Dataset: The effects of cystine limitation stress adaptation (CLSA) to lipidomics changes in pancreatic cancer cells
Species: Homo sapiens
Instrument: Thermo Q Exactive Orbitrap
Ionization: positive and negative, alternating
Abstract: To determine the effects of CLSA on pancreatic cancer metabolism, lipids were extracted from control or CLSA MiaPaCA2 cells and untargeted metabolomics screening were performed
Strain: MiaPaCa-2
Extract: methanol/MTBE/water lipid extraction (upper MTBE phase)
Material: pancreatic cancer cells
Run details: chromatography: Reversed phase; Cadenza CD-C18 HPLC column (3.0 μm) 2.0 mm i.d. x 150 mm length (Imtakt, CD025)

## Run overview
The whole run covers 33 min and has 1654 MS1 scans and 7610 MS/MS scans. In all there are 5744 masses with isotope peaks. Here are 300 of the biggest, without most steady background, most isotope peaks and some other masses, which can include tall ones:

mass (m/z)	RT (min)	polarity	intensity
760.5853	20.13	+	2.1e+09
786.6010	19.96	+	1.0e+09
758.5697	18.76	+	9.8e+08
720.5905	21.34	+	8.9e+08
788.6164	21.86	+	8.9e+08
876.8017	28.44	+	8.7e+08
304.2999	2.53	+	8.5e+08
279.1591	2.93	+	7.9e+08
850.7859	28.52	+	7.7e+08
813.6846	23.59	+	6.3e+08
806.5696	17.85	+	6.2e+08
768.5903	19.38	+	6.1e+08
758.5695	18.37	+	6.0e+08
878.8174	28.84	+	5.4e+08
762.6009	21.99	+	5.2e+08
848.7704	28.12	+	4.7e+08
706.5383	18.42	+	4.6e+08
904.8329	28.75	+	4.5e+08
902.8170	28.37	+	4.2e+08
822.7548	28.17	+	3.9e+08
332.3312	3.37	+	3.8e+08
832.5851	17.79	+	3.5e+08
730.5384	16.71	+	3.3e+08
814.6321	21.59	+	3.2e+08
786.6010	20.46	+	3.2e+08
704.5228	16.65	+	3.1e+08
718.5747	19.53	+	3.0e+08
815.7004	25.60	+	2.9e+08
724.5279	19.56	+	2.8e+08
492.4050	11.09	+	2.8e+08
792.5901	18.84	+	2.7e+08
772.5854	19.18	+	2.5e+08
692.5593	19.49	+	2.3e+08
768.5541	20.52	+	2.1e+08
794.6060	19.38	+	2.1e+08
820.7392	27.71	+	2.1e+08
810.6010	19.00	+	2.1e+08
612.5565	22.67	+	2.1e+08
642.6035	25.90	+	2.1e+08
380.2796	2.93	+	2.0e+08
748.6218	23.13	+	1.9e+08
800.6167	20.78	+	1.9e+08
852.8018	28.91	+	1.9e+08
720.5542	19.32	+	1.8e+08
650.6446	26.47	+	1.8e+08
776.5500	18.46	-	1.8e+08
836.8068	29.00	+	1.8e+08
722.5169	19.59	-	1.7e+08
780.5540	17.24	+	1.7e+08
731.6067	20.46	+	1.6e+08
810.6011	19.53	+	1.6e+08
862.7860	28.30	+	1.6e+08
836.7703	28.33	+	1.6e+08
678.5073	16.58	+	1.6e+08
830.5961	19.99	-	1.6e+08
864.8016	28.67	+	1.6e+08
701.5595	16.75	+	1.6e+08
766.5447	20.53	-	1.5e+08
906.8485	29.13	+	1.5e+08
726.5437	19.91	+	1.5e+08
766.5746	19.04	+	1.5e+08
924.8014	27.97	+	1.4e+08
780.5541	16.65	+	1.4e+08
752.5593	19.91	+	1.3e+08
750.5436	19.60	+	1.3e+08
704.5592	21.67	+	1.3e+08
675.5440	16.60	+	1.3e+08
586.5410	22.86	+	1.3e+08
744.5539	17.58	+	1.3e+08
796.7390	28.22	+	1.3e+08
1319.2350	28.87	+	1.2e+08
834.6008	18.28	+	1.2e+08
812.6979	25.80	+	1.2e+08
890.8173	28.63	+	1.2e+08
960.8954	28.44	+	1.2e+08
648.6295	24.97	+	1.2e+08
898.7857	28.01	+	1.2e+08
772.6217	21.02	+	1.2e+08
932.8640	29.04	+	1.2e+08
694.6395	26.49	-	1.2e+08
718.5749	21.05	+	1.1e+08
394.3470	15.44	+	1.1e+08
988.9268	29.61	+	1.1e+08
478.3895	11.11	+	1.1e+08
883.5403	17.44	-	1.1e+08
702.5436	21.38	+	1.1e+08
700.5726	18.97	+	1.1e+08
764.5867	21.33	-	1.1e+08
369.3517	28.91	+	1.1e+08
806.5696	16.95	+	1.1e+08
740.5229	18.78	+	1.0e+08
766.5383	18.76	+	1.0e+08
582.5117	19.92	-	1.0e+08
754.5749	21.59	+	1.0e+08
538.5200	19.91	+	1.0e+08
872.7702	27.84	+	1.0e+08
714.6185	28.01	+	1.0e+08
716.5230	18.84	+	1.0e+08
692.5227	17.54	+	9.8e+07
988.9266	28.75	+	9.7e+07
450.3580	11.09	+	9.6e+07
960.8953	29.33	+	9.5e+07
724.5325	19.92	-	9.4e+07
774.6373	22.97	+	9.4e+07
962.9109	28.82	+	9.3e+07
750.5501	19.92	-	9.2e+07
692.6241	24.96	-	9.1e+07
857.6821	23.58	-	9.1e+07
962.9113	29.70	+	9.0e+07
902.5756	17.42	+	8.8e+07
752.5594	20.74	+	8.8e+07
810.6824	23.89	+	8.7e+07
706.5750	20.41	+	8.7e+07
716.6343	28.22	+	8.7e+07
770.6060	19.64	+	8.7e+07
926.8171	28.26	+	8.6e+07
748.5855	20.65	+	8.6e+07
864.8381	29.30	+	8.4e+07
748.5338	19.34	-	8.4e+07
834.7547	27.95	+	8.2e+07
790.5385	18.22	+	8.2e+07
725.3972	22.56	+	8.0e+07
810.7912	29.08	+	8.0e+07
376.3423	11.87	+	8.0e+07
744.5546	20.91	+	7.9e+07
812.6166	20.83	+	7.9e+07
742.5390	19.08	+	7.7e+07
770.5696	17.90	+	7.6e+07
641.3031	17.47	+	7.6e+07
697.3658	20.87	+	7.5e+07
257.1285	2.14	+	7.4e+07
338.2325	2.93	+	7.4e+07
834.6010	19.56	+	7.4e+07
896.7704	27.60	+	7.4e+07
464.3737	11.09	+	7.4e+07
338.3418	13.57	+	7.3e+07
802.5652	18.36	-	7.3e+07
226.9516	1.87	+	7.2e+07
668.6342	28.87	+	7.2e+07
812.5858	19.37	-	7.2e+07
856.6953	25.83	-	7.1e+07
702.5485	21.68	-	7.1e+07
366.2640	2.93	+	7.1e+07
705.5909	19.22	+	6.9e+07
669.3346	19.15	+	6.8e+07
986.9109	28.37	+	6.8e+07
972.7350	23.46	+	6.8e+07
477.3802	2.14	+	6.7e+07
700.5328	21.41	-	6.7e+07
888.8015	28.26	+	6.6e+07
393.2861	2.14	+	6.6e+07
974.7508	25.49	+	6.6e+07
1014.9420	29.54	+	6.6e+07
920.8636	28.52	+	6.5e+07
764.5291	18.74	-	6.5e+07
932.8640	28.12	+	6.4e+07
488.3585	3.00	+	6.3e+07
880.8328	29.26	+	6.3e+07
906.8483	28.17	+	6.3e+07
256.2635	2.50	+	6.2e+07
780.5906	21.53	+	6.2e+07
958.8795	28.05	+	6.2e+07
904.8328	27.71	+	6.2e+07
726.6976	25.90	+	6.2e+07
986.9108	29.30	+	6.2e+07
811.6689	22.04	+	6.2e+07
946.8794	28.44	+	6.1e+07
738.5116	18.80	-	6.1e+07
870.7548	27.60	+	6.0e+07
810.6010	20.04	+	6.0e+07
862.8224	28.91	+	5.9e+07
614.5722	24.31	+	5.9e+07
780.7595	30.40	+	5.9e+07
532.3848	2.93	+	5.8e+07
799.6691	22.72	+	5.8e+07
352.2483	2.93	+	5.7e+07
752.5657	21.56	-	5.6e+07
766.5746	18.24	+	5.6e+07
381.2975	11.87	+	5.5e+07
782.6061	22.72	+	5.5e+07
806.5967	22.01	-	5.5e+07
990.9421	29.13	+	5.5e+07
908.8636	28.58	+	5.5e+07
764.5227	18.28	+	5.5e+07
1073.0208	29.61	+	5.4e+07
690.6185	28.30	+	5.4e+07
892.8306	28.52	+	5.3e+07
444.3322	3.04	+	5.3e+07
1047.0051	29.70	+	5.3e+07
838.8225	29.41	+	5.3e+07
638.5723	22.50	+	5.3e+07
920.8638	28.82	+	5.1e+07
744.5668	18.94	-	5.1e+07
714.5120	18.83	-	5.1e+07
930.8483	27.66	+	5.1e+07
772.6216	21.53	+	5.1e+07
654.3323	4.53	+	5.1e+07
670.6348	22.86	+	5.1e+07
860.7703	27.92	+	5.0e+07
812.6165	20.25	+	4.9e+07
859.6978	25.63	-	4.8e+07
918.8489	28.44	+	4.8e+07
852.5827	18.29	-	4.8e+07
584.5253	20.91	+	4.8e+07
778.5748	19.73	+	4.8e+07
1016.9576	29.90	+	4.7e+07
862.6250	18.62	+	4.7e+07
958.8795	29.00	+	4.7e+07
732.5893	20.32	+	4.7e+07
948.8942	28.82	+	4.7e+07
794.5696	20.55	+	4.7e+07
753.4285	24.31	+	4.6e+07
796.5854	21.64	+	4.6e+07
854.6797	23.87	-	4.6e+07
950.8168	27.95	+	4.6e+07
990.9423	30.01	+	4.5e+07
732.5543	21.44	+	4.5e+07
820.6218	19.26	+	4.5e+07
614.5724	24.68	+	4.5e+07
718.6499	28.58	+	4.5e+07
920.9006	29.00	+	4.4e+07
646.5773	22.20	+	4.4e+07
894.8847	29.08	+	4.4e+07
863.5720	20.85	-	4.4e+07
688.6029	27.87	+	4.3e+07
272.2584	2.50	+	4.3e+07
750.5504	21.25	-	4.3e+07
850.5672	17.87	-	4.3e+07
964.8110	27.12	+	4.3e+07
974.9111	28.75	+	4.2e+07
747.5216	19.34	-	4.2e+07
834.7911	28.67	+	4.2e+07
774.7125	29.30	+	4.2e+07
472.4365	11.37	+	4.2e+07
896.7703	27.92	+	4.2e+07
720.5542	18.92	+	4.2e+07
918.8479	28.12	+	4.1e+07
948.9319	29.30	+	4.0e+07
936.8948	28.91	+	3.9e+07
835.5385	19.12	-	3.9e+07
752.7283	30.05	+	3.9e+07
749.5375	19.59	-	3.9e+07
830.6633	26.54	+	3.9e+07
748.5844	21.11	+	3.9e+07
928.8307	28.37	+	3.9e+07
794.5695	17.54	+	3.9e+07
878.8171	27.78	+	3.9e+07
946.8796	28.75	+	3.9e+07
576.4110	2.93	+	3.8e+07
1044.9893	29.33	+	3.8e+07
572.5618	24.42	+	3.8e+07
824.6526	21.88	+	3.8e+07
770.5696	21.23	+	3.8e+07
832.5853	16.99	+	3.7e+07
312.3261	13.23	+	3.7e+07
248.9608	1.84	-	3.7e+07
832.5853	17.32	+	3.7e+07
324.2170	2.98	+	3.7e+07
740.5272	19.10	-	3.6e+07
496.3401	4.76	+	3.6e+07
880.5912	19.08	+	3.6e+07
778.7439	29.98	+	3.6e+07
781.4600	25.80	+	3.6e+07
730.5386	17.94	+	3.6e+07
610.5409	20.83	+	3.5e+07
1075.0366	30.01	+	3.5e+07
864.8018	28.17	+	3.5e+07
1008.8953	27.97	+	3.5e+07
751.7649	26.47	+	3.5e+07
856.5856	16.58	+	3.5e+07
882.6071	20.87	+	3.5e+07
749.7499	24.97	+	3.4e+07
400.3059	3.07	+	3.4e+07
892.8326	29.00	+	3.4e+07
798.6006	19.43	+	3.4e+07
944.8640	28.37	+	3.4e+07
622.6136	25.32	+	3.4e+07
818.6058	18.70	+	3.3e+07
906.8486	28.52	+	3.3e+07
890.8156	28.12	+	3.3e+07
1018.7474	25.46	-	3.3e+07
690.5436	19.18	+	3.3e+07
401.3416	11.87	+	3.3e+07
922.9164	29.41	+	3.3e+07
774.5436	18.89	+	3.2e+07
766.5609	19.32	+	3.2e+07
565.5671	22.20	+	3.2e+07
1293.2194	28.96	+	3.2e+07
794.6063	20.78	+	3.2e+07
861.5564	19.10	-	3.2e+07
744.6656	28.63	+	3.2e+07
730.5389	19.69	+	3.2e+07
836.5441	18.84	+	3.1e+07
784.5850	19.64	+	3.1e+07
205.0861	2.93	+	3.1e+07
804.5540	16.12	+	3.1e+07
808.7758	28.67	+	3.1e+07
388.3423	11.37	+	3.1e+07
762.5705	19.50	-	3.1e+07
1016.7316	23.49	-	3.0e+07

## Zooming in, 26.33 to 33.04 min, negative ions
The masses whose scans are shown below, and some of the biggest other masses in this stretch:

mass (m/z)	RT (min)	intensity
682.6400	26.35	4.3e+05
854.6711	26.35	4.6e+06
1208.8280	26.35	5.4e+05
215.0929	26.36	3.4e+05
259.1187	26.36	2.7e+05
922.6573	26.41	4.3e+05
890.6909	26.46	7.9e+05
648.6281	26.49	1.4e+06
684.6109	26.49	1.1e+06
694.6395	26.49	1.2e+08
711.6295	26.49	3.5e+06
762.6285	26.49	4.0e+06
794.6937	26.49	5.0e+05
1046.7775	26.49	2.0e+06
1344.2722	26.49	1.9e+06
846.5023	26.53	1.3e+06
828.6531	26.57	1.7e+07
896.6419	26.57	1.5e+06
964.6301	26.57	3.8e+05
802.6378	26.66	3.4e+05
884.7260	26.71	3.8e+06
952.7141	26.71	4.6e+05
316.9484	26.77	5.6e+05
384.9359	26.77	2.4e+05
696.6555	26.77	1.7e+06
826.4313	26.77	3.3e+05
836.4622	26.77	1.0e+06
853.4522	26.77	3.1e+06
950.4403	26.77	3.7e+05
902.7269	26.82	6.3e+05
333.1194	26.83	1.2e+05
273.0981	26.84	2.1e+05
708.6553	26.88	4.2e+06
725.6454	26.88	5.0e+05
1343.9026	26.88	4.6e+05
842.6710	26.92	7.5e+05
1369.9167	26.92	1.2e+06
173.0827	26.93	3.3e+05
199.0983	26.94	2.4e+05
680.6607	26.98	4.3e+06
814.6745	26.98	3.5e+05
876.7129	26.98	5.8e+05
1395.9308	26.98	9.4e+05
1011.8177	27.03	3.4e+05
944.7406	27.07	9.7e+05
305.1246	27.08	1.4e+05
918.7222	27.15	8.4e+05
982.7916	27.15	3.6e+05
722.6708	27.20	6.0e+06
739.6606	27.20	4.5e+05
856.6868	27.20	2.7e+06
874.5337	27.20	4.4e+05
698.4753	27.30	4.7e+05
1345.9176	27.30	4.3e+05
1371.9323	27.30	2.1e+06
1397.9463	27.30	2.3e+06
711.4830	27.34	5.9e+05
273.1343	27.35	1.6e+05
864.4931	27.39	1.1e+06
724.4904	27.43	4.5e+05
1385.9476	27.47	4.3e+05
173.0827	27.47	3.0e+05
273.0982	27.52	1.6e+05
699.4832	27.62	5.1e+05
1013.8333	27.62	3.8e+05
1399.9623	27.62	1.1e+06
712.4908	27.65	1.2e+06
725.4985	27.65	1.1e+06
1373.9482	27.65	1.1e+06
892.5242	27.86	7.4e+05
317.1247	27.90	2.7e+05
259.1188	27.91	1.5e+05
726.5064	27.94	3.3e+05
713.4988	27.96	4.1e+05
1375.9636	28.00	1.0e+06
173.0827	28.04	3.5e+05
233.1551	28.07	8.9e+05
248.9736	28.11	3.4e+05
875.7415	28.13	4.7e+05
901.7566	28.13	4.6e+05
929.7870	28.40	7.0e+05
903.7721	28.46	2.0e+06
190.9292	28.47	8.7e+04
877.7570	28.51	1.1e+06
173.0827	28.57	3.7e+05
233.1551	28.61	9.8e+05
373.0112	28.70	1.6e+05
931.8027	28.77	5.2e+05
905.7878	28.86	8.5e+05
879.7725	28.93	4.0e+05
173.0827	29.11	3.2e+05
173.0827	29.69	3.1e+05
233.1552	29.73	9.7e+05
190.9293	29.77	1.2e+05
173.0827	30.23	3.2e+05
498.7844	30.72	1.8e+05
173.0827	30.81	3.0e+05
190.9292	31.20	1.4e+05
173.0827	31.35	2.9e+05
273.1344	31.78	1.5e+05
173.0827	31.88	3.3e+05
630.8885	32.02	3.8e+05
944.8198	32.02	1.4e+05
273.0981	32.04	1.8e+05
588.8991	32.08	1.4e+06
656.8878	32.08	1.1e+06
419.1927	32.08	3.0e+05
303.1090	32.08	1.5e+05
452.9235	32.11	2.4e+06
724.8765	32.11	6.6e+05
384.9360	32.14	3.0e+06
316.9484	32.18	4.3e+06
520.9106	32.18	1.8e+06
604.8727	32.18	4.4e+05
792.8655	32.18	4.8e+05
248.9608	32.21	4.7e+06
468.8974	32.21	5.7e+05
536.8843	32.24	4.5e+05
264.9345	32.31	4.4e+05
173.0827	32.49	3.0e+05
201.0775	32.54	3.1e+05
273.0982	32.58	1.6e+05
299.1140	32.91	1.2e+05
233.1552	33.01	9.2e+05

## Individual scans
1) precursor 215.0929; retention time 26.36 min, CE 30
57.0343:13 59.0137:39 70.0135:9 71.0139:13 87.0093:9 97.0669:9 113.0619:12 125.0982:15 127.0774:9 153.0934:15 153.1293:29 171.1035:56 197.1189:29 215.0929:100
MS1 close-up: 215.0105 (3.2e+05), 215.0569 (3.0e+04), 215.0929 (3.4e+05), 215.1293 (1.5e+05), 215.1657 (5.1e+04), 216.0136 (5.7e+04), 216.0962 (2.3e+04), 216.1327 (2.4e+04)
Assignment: Ion formula C10H15O5-; adduct and structure open.
Annotated peaks:
  57.0343 C3H5O-
  59.0137 C2H3O2-
  71.0139 C3H3O2-
  87.0093 C3H3O3-
  97.0669 C6H9O-
  113.0619 C6H9O2-
  125.0982 C8H13O-
  127.0774 C7H11O2-
  171.1035 C9H15O3-
  215.0929 C10H15O5- precursor

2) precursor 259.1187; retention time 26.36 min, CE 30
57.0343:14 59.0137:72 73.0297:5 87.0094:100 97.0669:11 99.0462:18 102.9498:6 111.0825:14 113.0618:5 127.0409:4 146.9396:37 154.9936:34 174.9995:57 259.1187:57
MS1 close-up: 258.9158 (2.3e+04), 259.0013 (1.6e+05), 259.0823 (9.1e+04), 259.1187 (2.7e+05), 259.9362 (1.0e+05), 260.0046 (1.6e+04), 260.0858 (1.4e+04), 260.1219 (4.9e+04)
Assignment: Ion formula probably C12H19O6-.
Annotated peaks:
  57.0343 C3H5O-
  59.0137 C2H3O2-
  73.0297 C3H5O2-
  87.0094 C3H3O3-
  97.0669 C6H9O-
  99.0462 C5H7O2-
  111.0825 C7H11O-
  113.0618 C6H9O2-
  127.0409 C6H7O3-
  259.1187 C12H19O6- precursor

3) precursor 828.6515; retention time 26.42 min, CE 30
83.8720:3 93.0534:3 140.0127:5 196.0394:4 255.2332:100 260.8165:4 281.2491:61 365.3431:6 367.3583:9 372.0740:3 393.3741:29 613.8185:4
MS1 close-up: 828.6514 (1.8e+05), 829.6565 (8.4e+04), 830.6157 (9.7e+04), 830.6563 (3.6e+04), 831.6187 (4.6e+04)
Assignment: Lipid: PE 16:0_26:1 (C47H92NO8P, [M-H]-).
Annotated peaks:
  140.0127 C2H7NO4P-
  255.2332 C16H31O2-
  281.2491 C18H33O2-
  365.3431 C24H45O2-
  367.3583 C24H47O2-
  393.3741 C26H49O2-

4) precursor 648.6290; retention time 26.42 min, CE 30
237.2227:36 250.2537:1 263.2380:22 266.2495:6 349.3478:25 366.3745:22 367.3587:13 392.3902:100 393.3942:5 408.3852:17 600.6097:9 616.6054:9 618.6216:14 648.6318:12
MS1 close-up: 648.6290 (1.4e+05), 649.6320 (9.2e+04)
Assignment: [M-H]- of Cer 42:1;O2, C42H83NO3; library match, given at the level the spectrum supports. Class: ceramide.
Annotated peaks:
  237.2227 C16H29O-
  263.2380 C18H31O-
  266.2495 C17H32NO-
  349.3478 C24H45O-
  366.3745 C24H48NO-
  367.3587 C24H47O2-
  392.3902 C26H50NO-
  408.3852 C26H50NO2-
  648.6318 C42H82NO3- precursor

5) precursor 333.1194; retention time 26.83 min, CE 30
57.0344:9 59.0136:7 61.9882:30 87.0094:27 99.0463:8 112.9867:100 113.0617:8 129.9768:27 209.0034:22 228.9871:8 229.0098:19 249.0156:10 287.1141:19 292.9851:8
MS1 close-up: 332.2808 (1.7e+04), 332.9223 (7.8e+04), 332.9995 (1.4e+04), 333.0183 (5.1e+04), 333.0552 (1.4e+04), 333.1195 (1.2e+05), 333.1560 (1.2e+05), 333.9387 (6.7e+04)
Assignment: Ion formula C14H21O9-; adduct and structure open. This ion alone may not settle the call. The spectrum may be mixed.

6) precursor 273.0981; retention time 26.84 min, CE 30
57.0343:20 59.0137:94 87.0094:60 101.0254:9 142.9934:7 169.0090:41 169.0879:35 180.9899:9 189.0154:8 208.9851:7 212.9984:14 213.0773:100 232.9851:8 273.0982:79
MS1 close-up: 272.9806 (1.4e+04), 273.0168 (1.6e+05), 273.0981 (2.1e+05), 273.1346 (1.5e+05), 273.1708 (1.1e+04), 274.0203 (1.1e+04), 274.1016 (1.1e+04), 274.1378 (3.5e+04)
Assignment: Ion formula C12H17O7-; adduct and structure open.
Annotated peaks:
  57.0343 C3H5O-
  59.0137 C2H3O2-
  87.0094 C3H3O3-
  101.0254 C4H5O3-
  169.0879 C9H13O3-
  213.0773 C10H13O5-
  273.0982 C12H17O7- precursor

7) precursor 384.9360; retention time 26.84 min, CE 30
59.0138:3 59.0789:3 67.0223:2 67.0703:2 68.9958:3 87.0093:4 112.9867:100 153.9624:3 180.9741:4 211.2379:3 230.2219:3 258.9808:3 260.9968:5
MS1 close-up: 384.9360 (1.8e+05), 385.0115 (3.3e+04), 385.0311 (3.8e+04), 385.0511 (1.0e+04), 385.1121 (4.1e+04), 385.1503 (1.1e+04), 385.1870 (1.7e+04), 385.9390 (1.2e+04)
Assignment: Likely salt cluster ion: C6O6F9Na2-.

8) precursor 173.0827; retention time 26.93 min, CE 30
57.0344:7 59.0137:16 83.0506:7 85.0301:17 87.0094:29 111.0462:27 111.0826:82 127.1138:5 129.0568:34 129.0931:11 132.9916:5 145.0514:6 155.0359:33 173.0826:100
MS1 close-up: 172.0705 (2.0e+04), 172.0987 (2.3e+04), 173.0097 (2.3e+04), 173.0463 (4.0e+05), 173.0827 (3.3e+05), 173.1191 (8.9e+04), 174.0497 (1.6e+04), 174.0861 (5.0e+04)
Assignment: Ion formula C8H13O4-; adduct and structure open.
Annotated peaks:
  57.0344 C3H5O-
  59.0137 C2H3O2-
  83.0506 C5H7O-
  85.0301 C4H5O2-
  87.0094 C3H3O3-
  111.0462 C6H7O2-
  111.0826 C7H11O-
  129.0568 C6H9O3-
  129.0931 C7H13O2-
  145.0514 C6H9O4-
  173.0826 C8H13O4- precursor

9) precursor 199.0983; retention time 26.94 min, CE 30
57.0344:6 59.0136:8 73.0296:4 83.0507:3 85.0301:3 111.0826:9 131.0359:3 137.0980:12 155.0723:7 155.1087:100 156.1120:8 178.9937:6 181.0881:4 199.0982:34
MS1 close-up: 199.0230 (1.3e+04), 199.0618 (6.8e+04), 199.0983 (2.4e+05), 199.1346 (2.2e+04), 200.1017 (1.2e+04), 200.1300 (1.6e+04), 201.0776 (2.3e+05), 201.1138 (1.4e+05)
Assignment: Ion formula probably C10H15O4-. The call may need more than this one scan.
Annotated peaks:
  57.0344 C3H5O-
  59.0136 C2H3O2-
  111.0826 C7H11O-
  137.0980 C9H13O-
  155.0723 C8H11O3-
  155.1087 C9H15O2-
  199.0982 C10H15O4- precursor
Possible structures for C10H16O4 [M-H]- (probability):
  0.10 2-hydroxy-6-oxo-3-prop-1-en-2-ylheptanoic acid, C=C(C)C(CCC(C)=O)C(O)C(=O)O
  0.90 something else

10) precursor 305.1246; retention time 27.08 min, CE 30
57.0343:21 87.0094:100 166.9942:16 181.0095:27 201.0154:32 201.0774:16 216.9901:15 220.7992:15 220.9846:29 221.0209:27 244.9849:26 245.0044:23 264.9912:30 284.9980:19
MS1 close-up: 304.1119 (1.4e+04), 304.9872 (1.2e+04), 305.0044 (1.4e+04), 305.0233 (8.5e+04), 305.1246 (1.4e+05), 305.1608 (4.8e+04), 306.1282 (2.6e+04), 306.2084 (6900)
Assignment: By mass alone: 87.0094 C3H3O3-, 57.0343 C3H5O-. Formula: undetermined. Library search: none. The spectrum may be mixed.

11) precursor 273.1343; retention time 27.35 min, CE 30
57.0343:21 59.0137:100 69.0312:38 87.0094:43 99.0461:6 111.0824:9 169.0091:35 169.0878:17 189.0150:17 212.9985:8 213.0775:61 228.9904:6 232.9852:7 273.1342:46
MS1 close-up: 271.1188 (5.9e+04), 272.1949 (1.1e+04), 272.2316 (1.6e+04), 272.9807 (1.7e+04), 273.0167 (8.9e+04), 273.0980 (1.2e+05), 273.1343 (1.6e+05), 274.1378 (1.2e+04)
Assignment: Ion formula C13H21O6-; adduct and structure open.
Annotated peaks:
  57.0343 C3H5O-
  59.0137 C2H3O2-
  87.0094 C3H3O3-
  99.0461 C5H7O2-
  111.0824 C7H11O-
  169.0878 C9H13O3-
  213.0775 C10H13O5-
  273.1342 C13H21O6- precursor

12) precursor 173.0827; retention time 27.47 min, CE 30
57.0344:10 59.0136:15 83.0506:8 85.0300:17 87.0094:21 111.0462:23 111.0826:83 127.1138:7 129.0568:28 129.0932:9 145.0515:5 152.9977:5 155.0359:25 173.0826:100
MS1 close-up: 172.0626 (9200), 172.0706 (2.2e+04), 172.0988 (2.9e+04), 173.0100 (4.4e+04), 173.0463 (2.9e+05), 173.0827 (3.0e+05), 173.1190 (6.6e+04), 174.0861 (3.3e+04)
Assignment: Ion formula C8H13O4-; adduct and structure open.
Annotated peaks:
  57.0344 C3H5O-
  59.0136 C2H3O2-
  83.0506 C5H7O-
  85.0300 C4H5O2-
  87.0094 C3H3O3-
  111.0462 C6H7O2-
  111.0826 C7H11O-
  129.0568 C6H9O3-
  129.0932 C7H13O2-
  145.0515 C6H9O4-
  173.0826 C8H13O4- precursor

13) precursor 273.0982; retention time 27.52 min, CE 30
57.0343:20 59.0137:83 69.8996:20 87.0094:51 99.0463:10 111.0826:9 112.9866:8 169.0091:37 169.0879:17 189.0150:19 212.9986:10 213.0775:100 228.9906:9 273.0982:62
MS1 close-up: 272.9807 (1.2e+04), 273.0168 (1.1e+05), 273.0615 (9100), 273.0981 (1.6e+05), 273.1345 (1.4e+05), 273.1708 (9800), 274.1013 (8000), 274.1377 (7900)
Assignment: Ion formula C12H17O7-; adduct and structure open.
Annotated peaks:
  57.0343 C3H5O-
  59.0137 C2H3O2-
  87.0094 C3H3O3-
  111.0826 C7H11O-
  169.0879 C9H13O3-
  213.0775 C10H13O5-
  273.0982 C12H17O7- precursor

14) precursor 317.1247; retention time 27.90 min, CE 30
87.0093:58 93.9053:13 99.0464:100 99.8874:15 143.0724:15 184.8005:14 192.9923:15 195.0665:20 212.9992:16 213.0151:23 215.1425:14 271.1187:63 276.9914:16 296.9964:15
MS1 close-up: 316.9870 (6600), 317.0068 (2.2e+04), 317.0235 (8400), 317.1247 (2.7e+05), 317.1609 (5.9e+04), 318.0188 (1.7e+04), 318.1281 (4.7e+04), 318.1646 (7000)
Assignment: Ion formula probably C14H21O8-.

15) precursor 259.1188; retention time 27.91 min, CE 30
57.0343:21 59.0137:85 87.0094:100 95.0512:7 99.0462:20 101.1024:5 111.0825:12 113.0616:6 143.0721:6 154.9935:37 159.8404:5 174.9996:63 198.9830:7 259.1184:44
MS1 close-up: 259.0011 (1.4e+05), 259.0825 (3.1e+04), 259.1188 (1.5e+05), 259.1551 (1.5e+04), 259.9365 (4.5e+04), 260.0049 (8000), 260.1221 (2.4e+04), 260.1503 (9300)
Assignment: Ion formula probably C12H19O6-. The spectrum may be mixed.
Annotated peaks:
  57.0343 C3H5O-
  59.0137 C2H3O2-
  87.0094 C3H3O3-
  95.0512 C6H7O-
  99.0462 C5H7O2-
  111.0825 C7H11O-
  113.0616 C6H9O2-
  143.0721 C7H11O3-
  259.1184 C12H19O6- precursor

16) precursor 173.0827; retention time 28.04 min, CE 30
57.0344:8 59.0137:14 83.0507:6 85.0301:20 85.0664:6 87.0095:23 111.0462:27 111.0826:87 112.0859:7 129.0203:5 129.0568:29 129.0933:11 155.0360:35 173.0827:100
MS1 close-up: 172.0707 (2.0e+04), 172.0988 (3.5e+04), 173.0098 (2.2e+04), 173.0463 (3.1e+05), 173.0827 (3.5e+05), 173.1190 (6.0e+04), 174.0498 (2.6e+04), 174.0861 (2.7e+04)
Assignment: Ion formula C8H13O4-; adduct and structure open.
Annotated peaks:
  57.0344 C3H5O-
  59.0137 C2H3O2-
  83.0507 C5H7O-
  85.0301 C4H5O2-
  85.0664 C5H9O-
  87.0095 C3H3O3-
  111.0462 C6H7O2-
  111.0826 C7H11O-
  129.0203 C5H5O4-
  129.0568 C6H9O3-
  173.0827 C8H13O4- precursor

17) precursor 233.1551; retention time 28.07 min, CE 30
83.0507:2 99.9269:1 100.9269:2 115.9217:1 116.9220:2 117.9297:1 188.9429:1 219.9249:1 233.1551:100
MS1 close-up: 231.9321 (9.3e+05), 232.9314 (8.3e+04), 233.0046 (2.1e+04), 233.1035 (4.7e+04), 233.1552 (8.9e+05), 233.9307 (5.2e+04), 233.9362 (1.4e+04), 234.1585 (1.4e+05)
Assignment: Ion formula C15H21O2-; adduct and structure open.

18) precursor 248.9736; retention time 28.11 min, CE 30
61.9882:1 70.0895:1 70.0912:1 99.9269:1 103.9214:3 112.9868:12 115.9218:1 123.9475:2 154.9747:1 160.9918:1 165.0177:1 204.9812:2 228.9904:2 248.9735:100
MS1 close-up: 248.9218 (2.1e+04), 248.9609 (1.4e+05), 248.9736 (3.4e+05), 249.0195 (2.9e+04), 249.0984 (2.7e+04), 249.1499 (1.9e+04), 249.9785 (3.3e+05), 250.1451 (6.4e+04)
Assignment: Reads as inorganic or metal-containing ion.

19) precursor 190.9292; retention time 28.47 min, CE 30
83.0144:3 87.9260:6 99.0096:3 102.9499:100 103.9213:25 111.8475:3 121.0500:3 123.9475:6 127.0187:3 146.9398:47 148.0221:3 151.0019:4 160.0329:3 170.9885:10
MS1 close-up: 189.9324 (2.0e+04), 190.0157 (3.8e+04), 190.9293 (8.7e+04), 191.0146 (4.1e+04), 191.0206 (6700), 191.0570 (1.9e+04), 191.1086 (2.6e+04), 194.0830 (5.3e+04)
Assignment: Reads as inorganic or metal-containing ion. The spectrum may be mixed.

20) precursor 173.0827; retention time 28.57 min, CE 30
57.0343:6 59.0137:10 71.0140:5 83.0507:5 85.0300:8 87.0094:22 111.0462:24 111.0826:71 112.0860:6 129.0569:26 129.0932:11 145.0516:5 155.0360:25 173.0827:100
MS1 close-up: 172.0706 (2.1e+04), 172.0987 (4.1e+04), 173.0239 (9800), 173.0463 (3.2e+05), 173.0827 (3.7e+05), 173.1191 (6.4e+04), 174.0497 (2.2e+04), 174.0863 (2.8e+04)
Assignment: Ion formula C8H13O4-; adduct and structure open.
Annotated peaks:
  57.0343 C3H5O-
  59.0137 C2H3O2-
  71.0140 C3H3O2-
  83.0507 C5H7O-
  85.0300 C4H5O2-
  87.0094 C3H3O3-
  111.0462 C6H7O2-
  111.0826 C7H11O-
  129.0569 C6H9O3-
  129.0932 C7H13O2-
  145.0516 C6H9O4-
  173.0827 C8H13O4- precursor

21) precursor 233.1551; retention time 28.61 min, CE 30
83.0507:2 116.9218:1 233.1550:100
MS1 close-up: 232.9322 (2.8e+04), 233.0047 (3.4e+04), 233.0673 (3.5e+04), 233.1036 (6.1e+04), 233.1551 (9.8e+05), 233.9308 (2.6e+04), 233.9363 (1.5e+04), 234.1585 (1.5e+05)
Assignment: Ion formula C15H21O2-; adduct and structure open. A better scan would help confirm this.
Annotated peaks:
  83.0507 C5H7O-
  233.1550 C15H21O2- precursor

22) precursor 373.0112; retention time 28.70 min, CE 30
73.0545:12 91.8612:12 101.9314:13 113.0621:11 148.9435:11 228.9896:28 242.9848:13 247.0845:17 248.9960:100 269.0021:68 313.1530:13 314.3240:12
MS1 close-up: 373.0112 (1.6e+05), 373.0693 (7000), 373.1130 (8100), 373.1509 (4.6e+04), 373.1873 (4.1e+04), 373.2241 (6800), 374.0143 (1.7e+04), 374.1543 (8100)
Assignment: Reads as metal adduct ion.

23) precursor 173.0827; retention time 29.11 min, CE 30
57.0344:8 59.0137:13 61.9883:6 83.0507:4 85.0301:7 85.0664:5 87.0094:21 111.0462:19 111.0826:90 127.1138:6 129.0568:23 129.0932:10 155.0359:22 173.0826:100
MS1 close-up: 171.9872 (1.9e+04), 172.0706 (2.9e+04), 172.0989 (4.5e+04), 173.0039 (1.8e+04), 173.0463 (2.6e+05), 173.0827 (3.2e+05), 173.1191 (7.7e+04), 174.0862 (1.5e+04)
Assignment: Ion formula C8H13O4-; adduct and structure open.
Annotated peaks:
  57.0344 C3H5O-
  59.0137 C2H3O2-
  83.0507 C5H7O-
  85.0301 C4H5O2-
  85.0664 C5H9O-
  87.0094 C3H3O3-
  111.0462 C6H7O2-
  111.0826 C7H11O-
  129.0568 C6H9O3-
  129.0932 C7H13O2-
  173.0826 C8H13O4- precursor

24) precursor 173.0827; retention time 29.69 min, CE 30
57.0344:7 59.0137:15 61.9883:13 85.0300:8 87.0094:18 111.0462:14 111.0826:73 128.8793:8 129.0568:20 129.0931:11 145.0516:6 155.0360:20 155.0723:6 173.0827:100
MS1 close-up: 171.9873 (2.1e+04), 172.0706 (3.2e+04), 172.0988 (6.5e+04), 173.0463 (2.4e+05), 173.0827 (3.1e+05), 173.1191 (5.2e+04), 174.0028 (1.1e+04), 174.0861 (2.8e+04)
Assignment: Ion formula C8H13O4-; adduct and structure open.
Annotated peaks:
  57.0344 C3H5O-
  59.0137 C2H3O2-
  85.0300 C4H5O2-
  87.0094 C3H3O3-
  111.0462 C6H7O2-
  111.0826 C7H11O-
  129.0568 C6H9O3-
  129.0931 C7H13O2-
  145.0516 C6H9O4-
  155.0723 C8H11O3-
  173.0827 C8H13O4- precursor

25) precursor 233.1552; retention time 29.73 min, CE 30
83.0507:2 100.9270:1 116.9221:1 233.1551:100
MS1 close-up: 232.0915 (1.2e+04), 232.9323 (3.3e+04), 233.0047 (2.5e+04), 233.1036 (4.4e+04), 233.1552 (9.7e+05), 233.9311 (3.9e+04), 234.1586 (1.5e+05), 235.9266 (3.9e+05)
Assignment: Ion formula C15H21O2-; adduct and structure open.
Annotated peaks:
  83.0507 C5H7O-
  233.1551 C15H21O2- precursor

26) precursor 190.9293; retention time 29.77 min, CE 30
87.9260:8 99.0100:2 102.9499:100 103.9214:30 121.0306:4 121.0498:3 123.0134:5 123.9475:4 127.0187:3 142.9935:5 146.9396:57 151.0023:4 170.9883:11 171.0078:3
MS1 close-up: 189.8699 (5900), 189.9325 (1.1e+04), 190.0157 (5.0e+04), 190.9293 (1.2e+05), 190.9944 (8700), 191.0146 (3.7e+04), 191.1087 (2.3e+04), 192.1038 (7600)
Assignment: Reads as inorganic or metal-containing ion.

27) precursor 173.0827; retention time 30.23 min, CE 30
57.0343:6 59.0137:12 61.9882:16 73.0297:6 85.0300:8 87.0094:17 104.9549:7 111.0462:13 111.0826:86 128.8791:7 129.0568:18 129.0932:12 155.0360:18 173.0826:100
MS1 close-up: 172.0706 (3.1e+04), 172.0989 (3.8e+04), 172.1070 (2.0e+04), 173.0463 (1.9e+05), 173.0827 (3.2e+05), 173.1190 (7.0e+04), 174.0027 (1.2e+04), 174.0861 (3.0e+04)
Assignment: Ion formula C8H13O4-; adduct and structure open.
Annotated peaks:
  57.0343 C3H5O-
  59.0137 C2H3O2-
  73.0297 C3H5O2-
  85.0300 C4H5O2-
  87.0094 C3H3O3-
  111.0462 C6H7O2-
  111.0826 C7H11O-
  129.0568 C6H9O3-
  129.0932 C7H13O2-
  173.0826 C8H13O4- precursor

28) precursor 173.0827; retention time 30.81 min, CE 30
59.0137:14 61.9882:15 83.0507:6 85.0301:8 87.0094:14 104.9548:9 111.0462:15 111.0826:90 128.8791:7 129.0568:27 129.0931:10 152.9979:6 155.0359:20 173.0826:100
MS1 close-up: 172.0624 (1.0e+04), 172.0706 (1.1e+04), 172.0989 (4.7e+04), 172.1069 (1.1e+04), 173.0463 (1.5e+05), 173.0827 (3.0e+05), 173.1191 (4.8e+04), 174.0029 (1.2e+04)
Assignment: Ion formula C8H13O4-; adduct and structure open.
Annotated peaks:
  59.0137 C2H3O2-
  83.0507 C5H7O-
  85.0301 C4H5O2-
  87.0094 C3H3O3-
  111.0462 C6H7O2-
  111.0826 C7H11O-
  129.0568 C6H9O3-
  129.0931 C7H13O2-
  173.0826 C8H13O4- precursor

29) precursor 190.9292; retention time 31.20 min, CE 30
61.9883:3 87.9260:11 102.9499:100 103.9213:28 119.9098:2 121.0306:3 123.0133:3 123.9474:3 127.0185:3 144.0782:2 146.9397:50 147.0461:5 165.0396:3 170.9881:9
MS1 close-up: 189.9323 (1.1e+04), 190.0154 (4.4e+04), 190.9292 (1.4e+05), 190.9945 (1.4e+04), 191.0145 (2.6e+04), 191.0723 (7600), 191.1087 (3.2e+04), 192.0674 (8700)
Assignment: Reads as inorganic or metal-containing ion.

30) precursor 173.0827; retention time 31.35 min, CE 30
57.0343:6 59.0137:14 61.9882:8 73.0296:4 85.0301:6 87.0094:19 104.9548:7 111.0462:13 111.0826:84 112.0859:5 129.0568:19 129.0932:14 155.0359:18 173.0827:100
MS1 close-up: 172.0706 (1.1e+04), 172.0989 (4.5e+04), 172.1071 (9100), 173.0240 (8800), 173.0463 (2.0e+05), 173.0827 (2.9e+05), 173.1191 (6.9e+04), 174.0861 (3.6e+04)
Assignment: Ion formula C8H13O4-; adduct and structure open.
Annotated peaks:
  57.0343 C3H5O-
  59.0137 C2H3O2-
  73.0296 C3H5O2-
  85.0301 C4H5O2-
  87.0094 C3H3O3-
  111.0462 C6H7O2-
  111.0826 C7H11O-
  129.0568 C6H9O3-
  129.0932 C7H13O2-
  173.0827 C8H13O4- precursor

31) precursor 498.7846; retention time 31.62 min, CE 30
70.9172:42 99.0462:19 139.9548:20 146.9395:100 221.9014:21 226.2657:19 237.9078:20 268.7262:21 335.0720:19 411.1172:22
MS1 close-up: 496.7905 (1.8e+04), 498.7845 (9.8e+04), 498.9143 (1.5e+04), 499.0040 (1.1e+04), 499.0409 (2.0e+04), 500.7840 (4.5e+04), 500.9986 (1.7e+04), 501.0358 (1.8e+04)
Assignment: Reads as inorganic or metal-containing ion.

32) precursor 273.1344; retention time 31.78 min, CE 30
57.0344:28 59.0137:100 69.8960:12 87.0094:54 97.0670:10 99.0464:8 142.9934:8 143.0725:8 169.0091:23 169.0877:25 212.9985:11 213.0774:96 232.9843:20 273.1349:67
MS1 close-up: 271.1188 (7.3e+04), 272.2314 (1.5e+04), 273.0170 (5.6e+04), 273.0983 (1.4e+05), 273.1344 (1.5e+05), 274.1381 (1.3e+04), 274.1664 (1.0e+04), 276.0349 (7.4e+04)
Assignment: Ion formula C13H21O6-; adduct and structure open.
Annotated peaks:
  57.0344 C3H5O-
  59.0137 C2H3O2-
  87.0094 C3H3O3-
  97.0670 C6H9O-
  143.0725 C7H11O3-
  169.0877 C9H13O3-
  213.0774 C10H13O5-
  273.1349 C13H21O6- precursor

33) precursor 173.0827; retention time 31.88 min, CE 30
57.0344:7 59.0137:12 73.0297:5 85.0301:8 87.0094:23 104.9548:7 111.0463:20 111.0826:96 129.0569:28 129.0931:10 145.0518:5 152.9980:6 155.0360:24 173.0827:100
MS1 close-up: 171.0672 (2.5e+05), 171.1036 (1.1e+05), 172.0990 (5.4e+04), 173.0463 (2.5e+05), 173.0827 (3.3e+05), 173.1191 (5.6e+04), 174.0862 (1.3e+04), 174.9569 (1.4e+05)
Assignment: Ion formula C8H13O4-; adduct and structure open.
Annotated peaks:
  57.0344 C3H5O-
  59.0137 C2H3O2-
  73.0297 C3H5O2-
  85.0301 C4H5O2-
  87.0094 C3H3O3-
  111.0463 C6H7O2-
  111.0826 C7H11O-
  129.0931 C7H13O2-
  173.0827 C8H13O4- precursor

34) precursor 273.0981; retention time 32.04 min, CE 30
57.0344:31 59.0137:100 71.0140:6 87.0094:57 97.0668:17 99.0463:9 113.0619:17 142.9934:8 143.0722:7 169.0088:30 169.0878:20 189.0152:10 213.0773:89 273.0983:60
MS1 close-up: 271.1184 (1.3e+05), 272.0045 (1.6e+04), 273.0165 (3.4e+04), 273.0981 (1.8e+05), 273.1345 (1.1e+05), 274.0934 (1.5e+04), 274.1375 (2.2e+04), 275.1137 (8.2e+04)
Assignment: Ion formula C12H17O7-; adduct and structure open.
Annotated peaks:
  57.0344 C3H5O-
  59.0137 C2H3O2-
  71.0140 C3H3O2-
  87.0094 C3H3O3-
  97.0668 C6H9O-
  113.0619 C6H9O2-
  143.0722 C7H11O3-
  169.0878 C9H13O3-
  213.0773 C10H13O5-
  273.0983 C12H17O7- precursor

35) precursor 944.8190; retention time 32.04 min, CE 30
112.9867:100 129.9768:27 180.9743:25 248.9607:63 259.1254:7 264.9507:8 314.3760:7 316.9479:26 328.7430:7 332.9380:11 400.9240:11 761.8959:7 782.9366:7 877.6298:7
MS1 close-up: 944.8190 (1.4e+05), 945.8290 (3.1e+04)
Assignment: Likely salt cluster ion: C14H10O24F6Na10K-.

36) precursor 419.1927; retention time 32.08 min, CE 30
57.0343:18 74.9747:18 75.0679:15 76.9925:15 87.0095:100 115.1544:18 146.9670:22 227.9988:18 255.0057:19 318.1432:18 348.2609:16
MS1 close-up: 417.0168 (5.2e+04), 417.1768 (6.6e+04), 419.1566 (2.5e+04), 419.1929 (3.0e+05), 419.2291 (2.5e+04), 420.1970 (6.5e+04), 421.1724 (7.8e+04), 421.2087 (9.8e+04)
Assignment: Ion formula probably C19H31O10-. Much of the strong signal is not assigned to this ion.

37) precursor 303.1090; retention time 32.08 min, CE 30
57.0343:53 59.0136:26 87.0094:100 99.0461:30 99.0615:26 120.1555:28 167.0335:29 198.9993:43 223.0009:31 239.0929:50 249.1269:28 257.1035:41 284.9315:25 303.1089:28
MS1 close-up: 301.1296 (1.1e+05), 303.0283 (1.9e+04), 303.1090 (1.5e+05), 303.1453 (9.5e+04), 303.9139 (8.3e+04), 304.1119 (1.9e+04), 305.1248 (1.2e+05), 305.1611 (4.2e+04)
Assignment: Ion formula C13H19O8-; adduct and structure open.
Annotated peaks:
  57.0343 C3H5O-
  59.0136 C2H3O2-
  87.0094 C3H3O3-
  99.0461 C5H7O2-
  239.0929 C12H15O5-
  257.1035 C12H17O6-
  303.1089 C13H19O8- precursor

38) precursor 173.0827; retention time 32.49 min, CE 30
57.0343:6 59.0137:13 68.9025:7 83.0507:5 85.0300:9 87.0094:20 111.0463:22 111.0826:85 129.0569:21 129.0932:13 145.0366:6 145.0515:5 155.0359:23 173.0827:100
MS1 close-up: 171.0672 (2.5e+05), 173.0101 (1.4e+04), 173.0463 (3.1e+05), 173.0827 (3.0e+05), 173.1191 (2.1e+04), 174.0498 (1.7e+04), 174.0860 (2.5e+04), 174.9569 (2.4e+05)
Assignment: Ion formula C8H13O4-; adduct and structure open.
Annotated peaks:
  57.0343 C3H5O-
  59.0137 C2H3O2-
  83.0507 C5H7O-
  85.0300 C4H5O2-
  87.0094 C3H3O3-
  111.0463 C6H7O2-
  111.0826 C7H11O-
  129.0569 C6H9O3-
  129.0932 C7H13O2-
  145.0515 C6H9O4-
  173.0827 C8H13O4- precursor

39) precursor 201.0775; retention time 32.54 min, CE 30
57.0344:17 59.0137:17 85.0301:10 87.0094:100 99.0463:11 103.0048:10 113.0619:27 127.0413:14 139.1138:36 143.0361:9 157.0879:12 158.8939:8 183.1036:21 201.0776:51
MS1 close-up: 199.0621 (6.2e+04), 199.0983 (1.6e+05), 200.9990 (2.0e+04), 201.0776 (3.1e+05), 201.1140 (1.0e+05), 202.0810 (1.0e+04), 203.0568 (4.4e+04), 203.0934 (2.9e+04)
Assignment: Ion formula probably C9H13O5-.
Annotated peaks:
  57.0344 C3H5O-
  59.0137 C2H3O2-
  85.0301 C4H5O2-
  87.0094 C3H3O3-
  143.0361 C6H7O4-
  157.0879 C8H13O3-
  201.0776 C9H13O5- precursor

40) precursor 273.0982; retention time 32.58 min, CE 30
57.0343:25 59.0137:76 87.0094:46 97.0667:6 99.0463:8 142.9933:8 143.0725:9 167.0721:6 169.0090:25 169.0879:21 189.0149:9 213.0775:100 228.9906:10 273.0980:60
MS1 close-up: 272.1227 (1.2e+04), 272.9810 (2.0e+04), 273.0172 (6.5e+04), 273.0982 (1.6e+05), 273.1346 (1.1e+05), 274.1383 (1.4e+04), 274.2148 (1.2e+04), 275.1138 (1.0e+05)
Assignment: Ion formula C12H17O7-; adduct and structure open.
Annotated peaks:
  57.0343 C3H5O-
  59.0137 C2H3O2-
  87.0094 C3H3O3-
  97.0667 C6H9O-
  143.0725 C7H11O3-
  167.0721 C9H11O3-
  169.0879 C9H13O3-
  213.0775 C10H13O5-
  273.0980 C12H17O7- precursor

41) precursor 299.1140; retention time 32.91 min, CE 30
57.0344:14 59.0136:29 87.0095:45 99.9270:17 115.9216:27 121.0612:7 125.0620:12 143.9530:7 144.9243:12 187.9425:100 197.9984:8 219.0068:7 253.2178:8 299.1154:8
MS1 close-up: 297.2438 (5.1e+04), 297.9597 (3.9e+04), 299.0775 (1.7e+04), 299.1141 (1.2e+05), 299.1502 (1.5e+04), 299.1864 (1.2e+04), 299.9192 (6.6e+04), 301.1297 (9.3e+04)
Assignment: By mass alone: 87.0095 C3H3O3-, 59.0136 C2H3O2-, 57.0344 C3H5O-. Formula: undetermined. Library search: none.

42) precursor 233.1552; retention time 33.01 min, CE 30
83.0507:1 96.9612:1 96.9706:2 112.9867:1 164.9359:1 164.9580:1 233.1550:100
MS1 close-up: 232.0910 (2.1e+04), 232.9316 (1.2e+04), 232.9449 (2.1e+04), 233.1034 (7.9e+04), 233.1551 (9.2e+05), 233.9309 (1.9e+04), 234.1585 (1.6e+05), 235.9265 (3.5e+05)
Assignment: Ion formula probably C15H21O2-. A better scan would help confirm this.

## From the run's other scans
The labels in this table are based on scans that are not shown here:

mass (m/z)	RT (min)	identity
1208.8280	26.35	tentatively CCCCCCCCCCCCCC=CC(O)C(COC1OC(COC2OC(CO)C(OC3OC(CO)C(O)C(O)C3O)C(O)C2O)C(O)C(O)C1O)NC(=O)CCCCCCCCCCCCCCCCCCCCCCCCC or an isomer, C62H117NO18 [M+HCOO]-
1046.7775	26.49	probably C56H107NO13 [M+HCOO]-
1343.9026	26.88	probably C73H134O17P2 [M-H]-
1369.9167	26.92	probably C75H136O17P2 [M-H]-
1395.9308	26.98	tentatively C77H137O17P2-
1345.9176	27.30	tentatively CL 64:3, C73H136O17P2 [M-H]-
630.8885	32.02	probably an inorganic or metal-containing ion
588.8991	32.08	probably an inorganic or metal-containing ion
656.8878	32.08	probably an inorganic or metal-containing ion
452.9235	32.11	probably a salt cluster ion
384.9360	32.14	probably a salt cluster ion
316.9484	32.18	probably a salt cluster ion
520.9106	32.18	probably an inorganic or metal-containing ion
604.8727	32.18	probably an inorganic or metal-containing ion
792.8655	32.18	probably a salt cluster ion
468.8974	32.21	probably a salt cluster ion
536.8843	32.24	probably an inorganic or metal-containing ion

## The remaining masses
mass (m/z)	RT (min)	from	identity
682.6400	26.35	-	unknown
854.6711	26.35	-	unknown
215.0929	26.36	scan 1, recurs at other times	C10H15O5- (perhaps background, or a peak's tail)
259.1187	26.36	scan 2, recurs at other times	tentatively C12H19O6- (perhaps background, or a peak's tail)
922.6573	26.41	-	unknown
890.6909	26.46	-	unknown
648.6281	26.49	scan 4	putatively Cer 42:1;O2, C42H83NO3 [M-H]-
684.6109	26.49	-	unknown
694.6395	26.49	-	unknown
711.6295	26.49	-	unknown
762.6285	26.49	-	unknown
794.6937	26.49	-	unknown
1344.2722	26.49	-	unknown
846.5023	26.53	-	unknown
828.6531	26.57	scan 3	PE 16:0_26:1, C47H92NO8P [M-H]-
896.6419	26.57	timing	probably [M-H+HCOONa]- of the molecule that gives 828.6531 (PE 16:0_26:1)
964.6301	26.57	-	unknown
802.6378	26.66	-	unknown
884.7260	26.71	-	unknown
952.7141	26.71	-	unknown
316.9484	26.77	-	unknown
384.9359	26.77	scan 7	probably a salt cluster ion
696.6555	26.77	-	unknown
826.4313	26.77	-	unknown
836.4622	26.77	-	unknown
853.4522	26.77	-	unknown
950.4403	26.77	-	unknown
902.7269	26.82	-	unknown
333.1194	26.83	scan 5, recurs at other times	probably C14H21O9- (the spectrum may be mixed) (perhaps background, or a peak's tail)
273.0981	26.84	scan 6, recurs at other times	C12H17O7- (perhaps background, or a peak's tail)
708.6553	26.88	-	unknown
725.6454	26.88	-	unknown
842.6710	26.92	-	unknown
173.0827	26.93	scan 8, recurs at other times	C8H13O4- (perhaps background, or a peak's tail)
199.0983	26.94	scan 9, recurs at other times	tentatively C10H15O4- (perhaps background, or a peak's tail)
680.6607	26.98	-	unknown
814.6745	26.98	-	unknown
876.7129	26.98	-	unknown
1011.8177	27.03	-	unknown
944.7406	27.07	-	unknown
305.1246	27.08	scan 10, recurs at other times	unknown (perhaps background, or a peak's tail)
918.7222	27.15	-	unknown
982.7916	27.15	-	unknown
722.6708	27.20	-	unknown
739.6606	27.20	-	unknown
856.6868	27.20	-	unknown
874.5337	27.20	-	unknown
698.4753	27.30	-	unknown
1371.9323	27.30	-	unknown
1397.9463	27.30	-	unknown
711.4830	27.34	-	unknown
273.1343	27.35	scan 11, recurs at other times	C13H21O6- (perhaps background, or a peak's tail)
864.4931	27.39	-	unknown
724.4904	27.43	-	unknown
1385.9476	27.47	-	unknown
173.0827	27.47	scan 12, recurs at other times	C8H13O4- (perhaps background, or a peak's tail)
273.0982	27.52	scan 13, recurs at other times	C12H17O7- (perhaps background, or a peak's tail)
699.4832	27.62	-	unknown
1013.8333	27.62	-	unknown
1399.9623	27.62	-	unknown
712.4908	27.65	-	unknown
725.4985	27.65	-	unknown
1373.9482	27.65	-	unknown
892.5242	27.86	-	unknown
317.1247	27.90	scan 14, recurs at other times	tentatively C14H21O8- (perhaps background, or a peak's tail)
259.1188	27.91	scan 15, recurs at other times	tentatively C12H19O6- (the spectrum may be mixed) (perhaps background, or a peak's tail)
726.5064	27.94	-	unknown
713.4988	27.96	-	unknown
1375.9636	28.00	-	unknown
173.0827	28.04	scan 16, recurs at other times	C8H13O4- (perhaps background, or a peak's tail)
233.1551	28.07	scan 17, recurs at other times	probably C15H21O2- (perhaps background, or a peak's tail)
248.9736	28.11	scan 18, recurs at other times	probably an inorganic or metal-containing ion (perhaps background, or a peak's tail)
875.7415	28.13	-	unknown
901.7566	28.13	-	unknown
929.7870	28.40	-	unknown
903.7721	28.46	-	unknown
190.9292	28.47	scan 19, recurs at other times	probably an inorganic or metal-containing ion (perhaps background, or a peak's tail)
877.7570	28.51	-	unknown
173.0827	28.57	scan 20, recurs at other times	C8H13O4- (perhaps background, or a peak's tail)
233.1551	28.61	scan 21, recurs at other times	probably C15H21O2- (perhaps background, or a peak's tail)
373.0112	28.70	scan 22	probably a metal adduct ion
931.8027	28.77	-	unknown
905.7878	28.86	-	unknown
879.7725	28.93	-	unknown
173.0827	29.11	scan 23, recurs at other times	C8H13O4- (perhaps background, or a peak's tail)
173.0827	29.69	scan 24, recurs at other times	C8H13O4- (perhaps background, or a peak's tail)
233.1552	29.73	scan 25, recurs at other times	C15H21O2- (perhaps background, or a peak's tail)
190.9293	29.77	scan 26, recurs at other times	probably an inorganic or metal-containing ion (perhaps background, or a peak's tail)
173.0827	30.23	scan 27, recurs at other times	C8H13O4- (perhaps background, or a peak's tail)
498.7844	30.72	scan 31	probably an inorganic or metal-containing ion
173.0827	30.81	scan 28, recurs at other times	C8H13O4- (perhaps background, or a peak's tail)
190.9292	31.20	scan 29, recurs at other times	probably an inorganic or metal-containing ion (perhaps background, or a peak's tail)
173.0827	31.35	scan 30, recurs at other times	C8H13O4- (perhaps background, or a peak's tail)
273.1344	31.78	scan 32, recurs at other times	C13H21O6- (perhaps background, or a peak's tail)
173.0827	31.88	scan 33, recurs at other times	C8H13O4- (perhaps background, or a peak's tail)
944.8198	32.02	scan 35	probably a salt cluster ion
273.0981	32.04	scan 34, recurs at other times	C12H17O7- (perhaps background, or a peak's tail)
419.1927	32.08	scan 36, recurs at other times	tentatively C19H31O10- (the spectrum may be mixed) (perhaps background, or a peak's tail)
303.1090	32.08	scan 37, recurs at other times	C13H19O8- (perhaps background, or a peak's tail)
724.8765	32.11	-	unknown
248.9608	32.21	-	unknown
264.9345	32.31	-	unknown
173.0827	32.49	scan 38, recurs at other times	C8H13O4- (perhaps background, or a peak's tail)
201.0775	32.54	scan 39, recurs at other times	tentatively C9H13O5- (perhaps background, or a peak's tail)
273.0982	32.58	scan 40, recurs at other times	C12H17O7- (perhaps background, or a peak's tail)
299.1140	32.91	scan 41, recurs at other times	unknown (perhaps background, or a peak's tail)
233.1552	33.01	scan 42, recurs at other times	tentatively C15H21O2- (perhaps background, or a peak's tail)

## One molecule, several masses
- At 26.57 min, 2 masses probably come from one molecule, PE 16:0_26:1 (C47H92NO8P): 828.6531 [M-H]- and 896.6419 [M-H+HCOONa]-.